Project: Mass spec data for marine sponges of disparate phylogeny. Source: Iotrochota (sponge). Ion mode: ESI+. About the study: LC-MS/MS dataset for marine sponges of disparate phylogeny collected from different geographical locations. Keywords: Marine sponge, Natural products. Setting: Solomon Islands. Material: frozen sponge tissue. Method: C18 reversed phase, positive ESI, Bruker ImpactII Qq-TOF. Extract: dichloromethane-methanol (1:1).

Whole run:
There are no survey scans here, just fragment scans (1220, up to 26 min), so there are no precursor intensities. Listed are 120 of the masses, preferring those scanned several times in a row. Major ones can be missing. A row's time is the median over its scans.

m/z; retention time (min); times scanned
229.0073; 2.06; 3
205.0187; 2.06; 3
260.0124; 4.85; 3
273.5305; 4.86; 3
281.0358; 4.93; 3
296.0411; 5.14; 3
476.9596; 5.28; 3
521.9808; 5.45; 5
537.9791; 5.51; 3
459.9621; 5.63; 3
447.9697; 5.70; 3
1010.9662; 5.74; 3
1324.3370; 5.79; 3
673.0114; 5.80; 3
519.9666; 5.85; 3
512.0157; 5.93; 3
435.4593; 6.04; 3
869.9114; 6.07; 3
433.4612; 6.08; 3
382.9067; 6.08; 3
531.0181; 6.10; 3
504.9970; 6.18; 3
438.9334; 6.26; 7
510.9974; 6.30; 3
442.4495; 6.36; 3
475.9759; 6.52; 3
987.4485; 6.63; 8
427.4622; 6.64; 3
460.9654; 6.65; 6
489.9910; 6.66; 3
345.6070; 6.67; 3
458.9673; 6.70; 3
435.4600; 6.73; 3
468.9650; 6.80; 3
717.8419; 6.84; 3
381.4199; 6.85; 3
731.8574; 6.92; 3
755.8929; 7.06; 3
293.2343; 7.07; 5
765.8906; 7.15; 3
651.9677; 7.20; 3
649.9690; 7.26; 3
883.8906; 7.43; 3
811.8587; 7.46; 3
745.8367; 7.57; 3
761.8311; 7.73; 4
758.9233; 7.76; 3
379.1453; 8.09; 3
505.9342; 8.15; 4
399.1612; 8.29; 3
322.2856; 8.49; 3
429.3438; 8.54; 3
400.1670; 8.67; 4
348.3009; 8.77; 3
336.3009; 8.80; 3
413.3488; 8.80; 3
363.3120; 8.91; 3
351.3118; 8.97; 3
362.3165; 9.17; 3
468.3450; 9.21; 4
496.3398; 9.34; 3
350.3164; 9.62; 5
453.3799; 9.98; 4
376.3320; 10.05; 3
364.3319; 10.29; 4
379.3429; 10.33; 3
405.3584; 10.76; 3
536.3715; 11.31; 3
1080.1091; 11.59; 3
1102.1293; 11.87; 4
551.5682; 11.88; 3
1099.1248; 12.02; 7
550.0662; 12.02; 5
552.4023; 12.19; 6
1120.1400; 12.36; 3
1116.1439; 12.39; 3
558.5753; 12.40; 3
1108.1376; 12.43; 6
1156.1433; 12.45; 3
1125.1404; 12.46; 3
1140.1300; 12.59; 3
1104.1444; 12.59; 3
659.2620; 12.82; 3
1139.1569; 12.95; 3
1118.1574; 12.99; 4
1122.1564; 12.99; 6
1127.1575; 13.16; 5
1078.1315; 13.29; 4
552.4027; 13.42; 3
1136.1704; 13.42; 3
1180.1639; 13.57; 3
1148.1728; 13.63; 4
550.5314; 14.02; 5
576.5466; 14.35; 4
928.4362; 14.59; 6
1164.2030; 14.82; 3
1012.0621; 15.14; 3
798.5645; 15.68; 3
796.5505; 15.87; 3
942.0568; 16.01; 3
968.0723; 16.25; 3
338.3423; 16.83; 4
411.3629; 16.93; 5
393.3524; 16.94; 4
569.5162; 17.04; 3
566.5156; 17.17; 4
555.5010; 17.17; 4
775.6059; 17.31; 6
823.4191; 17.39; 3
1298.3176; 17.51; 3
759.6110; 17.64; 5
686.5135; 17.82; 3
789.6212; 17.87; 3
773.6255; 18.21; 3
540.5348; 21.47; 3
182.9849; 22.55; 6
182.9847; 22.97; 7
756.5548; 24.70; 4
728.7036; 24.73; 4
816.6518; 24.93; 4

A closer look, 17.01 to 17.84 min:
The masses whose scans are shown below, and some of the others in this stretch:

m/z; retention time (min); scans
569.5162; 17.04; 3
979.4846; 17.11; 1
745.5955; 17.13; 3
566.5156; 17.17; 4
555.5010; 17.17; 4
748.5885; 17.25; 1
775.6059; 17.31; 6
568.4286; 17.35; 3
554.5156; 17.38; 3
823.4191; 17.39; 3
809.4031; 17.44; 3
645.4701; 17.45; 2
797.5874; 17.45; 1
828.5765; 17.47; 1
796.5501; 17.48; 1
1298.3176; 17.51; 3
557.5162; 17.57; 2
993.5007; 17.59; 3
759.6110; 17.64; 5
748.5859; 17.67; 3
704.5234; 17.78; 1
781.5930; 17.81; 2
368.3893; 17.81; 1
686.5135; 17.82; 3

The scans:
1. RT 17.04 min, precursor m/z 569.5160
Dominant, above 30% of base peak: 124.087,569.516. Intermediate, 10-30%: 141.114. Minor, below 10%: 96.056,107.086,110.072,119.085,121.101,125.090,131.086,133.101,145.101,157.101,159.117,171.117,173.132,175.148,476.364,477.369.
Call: Small ions: 124.087 C6H10N3+, 119.085 C9H11+. Formula: undetermined. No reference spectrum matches.

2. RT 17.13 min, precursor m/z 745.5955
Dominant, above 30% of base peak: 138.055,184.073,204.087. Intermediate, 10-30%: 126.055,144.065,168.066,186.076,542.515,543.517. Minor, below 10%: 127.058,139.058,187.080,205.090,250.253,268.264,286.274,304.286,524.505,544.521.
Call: Neutral losses: C8H13NO5 to 542.515. Small ions: 168.066 C8H10NO3+, 144.065 C6H10NO3+, 138.055 C7H8NO2+, 126.055 C6H8NO2+. Formula: undetermined. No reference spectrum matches.

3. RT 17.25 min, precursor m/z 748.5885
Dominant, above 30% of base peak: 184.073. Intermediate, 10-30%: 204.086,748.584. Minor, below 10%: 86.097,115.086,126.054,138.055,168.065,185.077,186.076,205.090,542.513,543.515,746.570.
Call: PC 33:0, C41H82NO8P, [M+H]+; phosphatidylcholine by its class-specific fragments. Sum composition; the individual chains are not resolved.
Fragment ions:
- 748.584 precursor
- 542.513 C33H68NO4+
- 204.086 C8H14NO5+
- 184.073 C5H15NO4P+
- 168.065 C8H10NO3+
- 138.055 C7H8NO2+

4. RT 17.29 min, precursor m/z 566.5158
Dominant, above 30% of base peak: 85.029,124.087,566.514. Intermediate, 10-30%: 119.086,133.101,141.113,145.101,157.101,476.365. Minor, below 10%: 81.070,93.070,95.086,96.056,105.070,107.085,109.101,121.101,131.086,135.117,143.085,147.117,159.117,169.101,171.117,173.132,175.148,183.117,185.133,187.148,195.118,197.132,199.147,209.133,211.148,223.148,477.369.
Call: Small ions: 173.132 C13H17+, 171.117 C13H15+, 159.117 C12H15+, 157.101 C12H13+, 147.117 C11H15+, 145.101 C11H13+, 141.113 C6H13N4+, 135.117 C10H15+, 133.101 C10H13+, 131.086 C10H11+, 124.087 C6H10N3+, 121.101 C9H13+, 119.086 C9H11+, 109.101 C8H13+, 107.085 C8H11+, 105.070 C8H9+, 95.086 C7H11+, 93.070 C7H9+, 85.029 C4H5O2+. Formula: undetermined. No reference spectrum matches.

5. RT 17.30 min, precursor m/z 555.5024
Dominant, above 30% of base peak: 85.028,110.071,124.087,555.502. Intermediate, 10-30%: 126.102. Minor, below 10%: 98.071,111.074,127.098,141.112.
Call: Small ions: 127.098 C5H11N4+, 126.102 C6H12N3+, 124.087 C6H10N3+, 110.071 C5H8N3+, 98.071 C4H8N3+, 85.028 C4H5O2+. Possible markers: 110.071 (histidine immonium). Formula: undetermined. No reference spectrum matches.

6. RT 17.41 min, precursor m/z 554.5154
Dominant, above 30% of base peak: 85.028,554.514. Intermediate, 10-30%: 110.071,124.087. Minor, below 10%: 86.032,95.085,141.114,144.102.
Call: Composition C34H68NO4+; not identified further.
Fragment ions:
- 554.514 precursor
- 144.102 C7H14NO2+
- 85.028 C4H5O2+

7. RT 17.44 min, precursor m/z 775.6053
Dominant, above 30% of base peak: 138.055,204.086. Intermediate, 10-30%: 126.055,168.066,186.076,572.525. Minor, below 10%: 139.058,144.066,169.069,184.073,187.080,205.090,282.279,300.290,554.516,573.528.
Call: C42H83N2O10+; most likely C42H82N2O10 as [M+H]+. No structure assigned.
Fragment ions:
- 572.525 C34H70NO5+
- 282.279 C18H36NO+
- 204.086 C8H14NO5+
- 186.076 C8H12NO4+
- 168.066 C8H10NO3+
- 144.066 C6H10NO3+
- 138.055 C7H8NO2+
- 126.055 C6H8NO2+
Possible structures for C42H82N2O10 [M+H]+ (probability):
- CCCCCCCCCCCCCCC(O)C(=O)NC(COC1OC(CO)C(O)C(O)C1NC(C)=O)C(O)C(O)CCCCCCCCCCCC(C)C (in silico): 14%
- CCCCCCCCCCCCCCC(O)C(=O)NC(COC1OC(CO)C(O)C(O)C1NC(C)=O)C(O)C(O)CCCCCCCCCCCCCC: 5%
- not listed: 81%

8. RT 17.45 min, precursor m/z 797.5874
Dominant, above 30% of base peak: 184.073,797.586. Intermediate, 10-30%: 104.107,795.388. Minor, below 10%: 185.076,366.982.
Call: Tentative composition C45H83NO8P+.

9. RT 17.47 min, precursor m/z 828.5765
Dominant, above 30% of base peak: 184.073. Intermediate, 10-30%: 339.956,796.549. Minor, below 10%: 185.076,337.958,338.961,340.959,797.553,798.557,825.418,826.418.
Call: Tentative composition C43H84NNaO10P+. Another ion of the same compound would help confirm this.

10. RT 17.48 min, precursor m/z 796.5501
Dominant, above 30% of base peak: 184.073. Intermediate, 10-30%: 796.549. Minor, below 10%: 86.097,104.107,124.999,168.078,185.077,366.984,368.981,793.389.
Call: C44H79NO9P+; most likely C44H78NO9P as [M+H]+. No structure assigned.
Fragment ions:
- 796.549 precursor
- 184.073 C5H15NO4P+

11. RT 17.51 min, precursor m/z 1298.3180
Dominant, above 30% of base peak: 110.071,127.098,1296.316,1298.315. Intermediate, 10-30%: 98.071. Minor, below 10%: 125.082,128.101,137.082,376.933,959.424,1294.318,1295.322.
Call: Small ions: 137.082 C6H9N4+, 127.098 C5H11N4+, 110.071 C5H8N3+. Possible markers: 110.071 (histidine immonium). Formula: undetermined. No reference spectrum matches.

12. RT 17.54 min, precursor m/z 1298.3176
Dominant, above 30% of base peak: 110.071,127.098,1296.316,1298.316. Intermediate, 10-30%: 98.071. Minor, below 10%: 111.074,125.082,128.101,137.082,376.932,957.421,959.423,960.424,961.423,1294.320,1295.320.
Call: Small ions: 137.082 C6H9N4+, 127.098 C5H11N4+, 110.071 C5H8N3+, 98.071 C4H8N3+. Possible markers: 110.071 (histidine immonium). Formula: undetermined. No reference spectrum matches.

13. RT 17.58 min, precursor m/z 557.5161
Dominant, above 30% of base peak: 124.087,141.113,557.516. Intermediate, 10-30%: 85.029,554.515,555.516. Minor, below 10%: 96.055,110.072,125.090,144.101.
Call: Small ions: 141.113 C6H13N4+, 96.055 C4H6N3+, 85.029 C4H5O2+. Formula: undetermined. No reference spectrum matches.

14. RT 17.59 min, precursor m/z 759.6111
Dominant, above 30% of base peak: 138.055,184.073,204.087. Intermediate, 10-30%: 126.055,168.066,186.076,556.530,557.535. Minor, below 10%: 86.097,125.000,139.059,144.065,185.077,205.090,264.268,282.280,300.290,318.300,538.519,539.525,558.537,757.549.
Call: Neutral losses: C8H13NO5 to 556.530. Small ions: 168.066 C8H10NO3+, 144.065 C6H10NO3+, 138.055 C7H8NO2+, 126.055 C6H8NO2+. Formula: undetermined. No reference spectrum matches.

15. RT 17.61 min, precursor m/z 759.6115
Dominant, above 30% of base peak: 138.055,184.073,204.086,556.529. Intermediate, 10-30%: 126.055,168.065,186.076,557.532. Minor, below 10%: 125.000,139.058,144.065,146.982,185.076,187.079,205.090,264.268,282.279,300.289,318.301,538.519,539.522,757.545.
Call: Neutral losses: C8H13NO5 to 556.529. Small ions: 168.065 C8H10NO3+, 144.065 C6H10NO3+, 138.055 C7H8NO2+, 126.055 C6H8NO2+. Formula: undetermined. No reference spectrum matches.

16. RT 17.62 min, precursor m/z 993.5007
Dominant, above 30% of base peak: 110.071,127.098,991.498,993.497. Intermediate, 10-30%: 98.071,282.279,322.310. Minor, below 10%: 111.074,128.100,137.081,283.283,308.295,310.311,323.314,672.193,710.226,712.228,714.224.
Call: Small ions: 127.098 C5H11N4+, 110.071 C5H8N3+, 98.071 C4H8N3+. Possible markers: 110.071 (histidine immonium). Formula: undetermined. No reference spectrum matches.

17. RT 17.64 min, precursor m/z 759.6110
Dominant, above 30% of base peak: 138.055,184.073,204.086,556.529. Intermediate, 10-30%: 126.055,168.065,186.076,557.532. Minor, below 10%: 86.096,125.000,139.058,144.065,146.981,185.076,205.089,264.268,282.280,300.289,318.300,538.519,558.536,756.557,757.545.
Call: Neutral losses: C8H13NO5 to 556.529. Small ions: 144.065 C6H10NO3+, 138.055 C7H8NO2+, 126.055 C6H8NO2+. Formula: undetermined. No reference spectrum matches.

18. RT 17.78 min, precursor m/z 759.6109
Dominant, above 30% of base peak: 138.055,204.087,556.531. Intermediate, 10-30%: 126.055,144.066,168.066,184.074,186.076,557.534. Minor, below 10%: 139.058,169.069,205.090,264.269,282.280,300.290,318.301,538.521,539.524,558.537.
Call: C42H83N2O9+; most likely C42H82N2O9 as [M+H]+. No structure assigned.
Fragment ions:
- 556.531 C34H70NO4+
- 300.290 C18H38NO2+
- 282.280 C18H36NO+
- 204.087 C8H14NO5+
- 186.076 C8H12NO4+
- 168.066 C8H10NO3+
- 144.066 C6H10NO3+
- 138.055 C7H8NO2+
- 126.055 C6H8NO2+
Possible structures for C42H82N2O9 [M+H]+ (probability):
- CCCCCCCCCCCCCCCC(=O)NC(COC1OC(CO)C(O)C(O)C1NC(C)=O)C(O)C(O)CCCCCCCCCCCCCC: 49%
- CCCCCCCCCCCCCCCC(=O)NC(COC1OC(CO)C(O)C(O)C1NC(C)=O)C(O)C(O)CCCCCCCCCCCC(C)C (in silico): 6%
- not listed: 45%

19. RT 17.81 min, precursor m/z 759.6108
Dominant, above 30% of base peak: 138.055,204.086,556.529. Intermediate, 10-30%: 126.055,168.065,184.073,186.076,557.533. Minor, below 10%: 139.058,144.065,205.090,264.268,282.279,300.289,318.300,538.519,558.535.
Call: C42H83N2O9+; most likely C42H82N2O9 as [M+H]+. No structure assigned.
Fragment ions:
- 556.529 C34H70NO4+
- 538.519 C34H68NO3+
- 300.289 C18H38NO2+
- 282.279 C18H36NO+
- 204.086 C8H14NO5+
- 186.076 C8H12NO4+
- 168.065 C8H10NO3+
- 144.065 C6H10NO3+
- 138.055 C7H8NO2+
- 126.055 C6H8NO2+
Possible structures for C42H82N2O9 [M+H]+ (probability):
- CCCCCCCCCCCCCCCC(=O)NC(COC1OC(CO)C(O)C(O)C1NC(C)=O)C(O)C(O)CCCCCCCCCCCCCC: 49%
- CCCCCCCCCCCCCCCC(=O)NC(COC1OC(CO)C(O)C(O)C1NC(C)=O)C(O)C(O)CCCCCCCCCCCC(C)C (in silico): 6%
- not listed: 45%

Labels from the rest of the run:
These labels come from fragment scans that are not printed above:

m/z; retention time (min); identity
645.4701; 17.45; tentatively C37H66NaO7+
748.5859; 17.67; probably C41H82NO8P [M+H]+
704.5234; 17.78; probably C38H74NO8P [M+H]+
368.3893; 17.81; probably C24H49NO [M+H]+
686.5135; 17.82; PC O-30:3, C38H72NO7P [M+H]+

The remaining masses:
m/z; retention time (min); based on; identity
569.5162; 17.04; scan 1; no label
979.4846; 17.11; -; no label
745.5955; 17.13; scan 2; no label
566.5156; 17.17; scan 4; no label
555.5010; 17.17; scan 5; no label
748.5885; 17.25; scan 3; PC 33:0, C41H82NO8P [M+H]+
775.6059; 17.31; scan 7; probably C42H82N2O10 [M+H]+
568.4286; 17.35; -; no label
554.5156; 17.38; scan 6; C34H68NO4+
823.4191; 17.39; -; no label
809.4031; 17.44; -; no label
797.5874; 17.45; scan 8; perhaps an isotope peak of C45H83NO8P+
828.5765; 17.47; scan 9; tentatively C43H84NNaO10P+
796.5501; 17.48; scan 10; probably C44H78NO9P [M+H]+
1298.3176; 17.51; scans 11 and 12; no label
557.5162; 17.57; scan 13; no label
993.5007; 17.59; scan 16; no label
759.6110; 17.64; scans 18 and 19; probably C42H82N2O9 [M+H]+
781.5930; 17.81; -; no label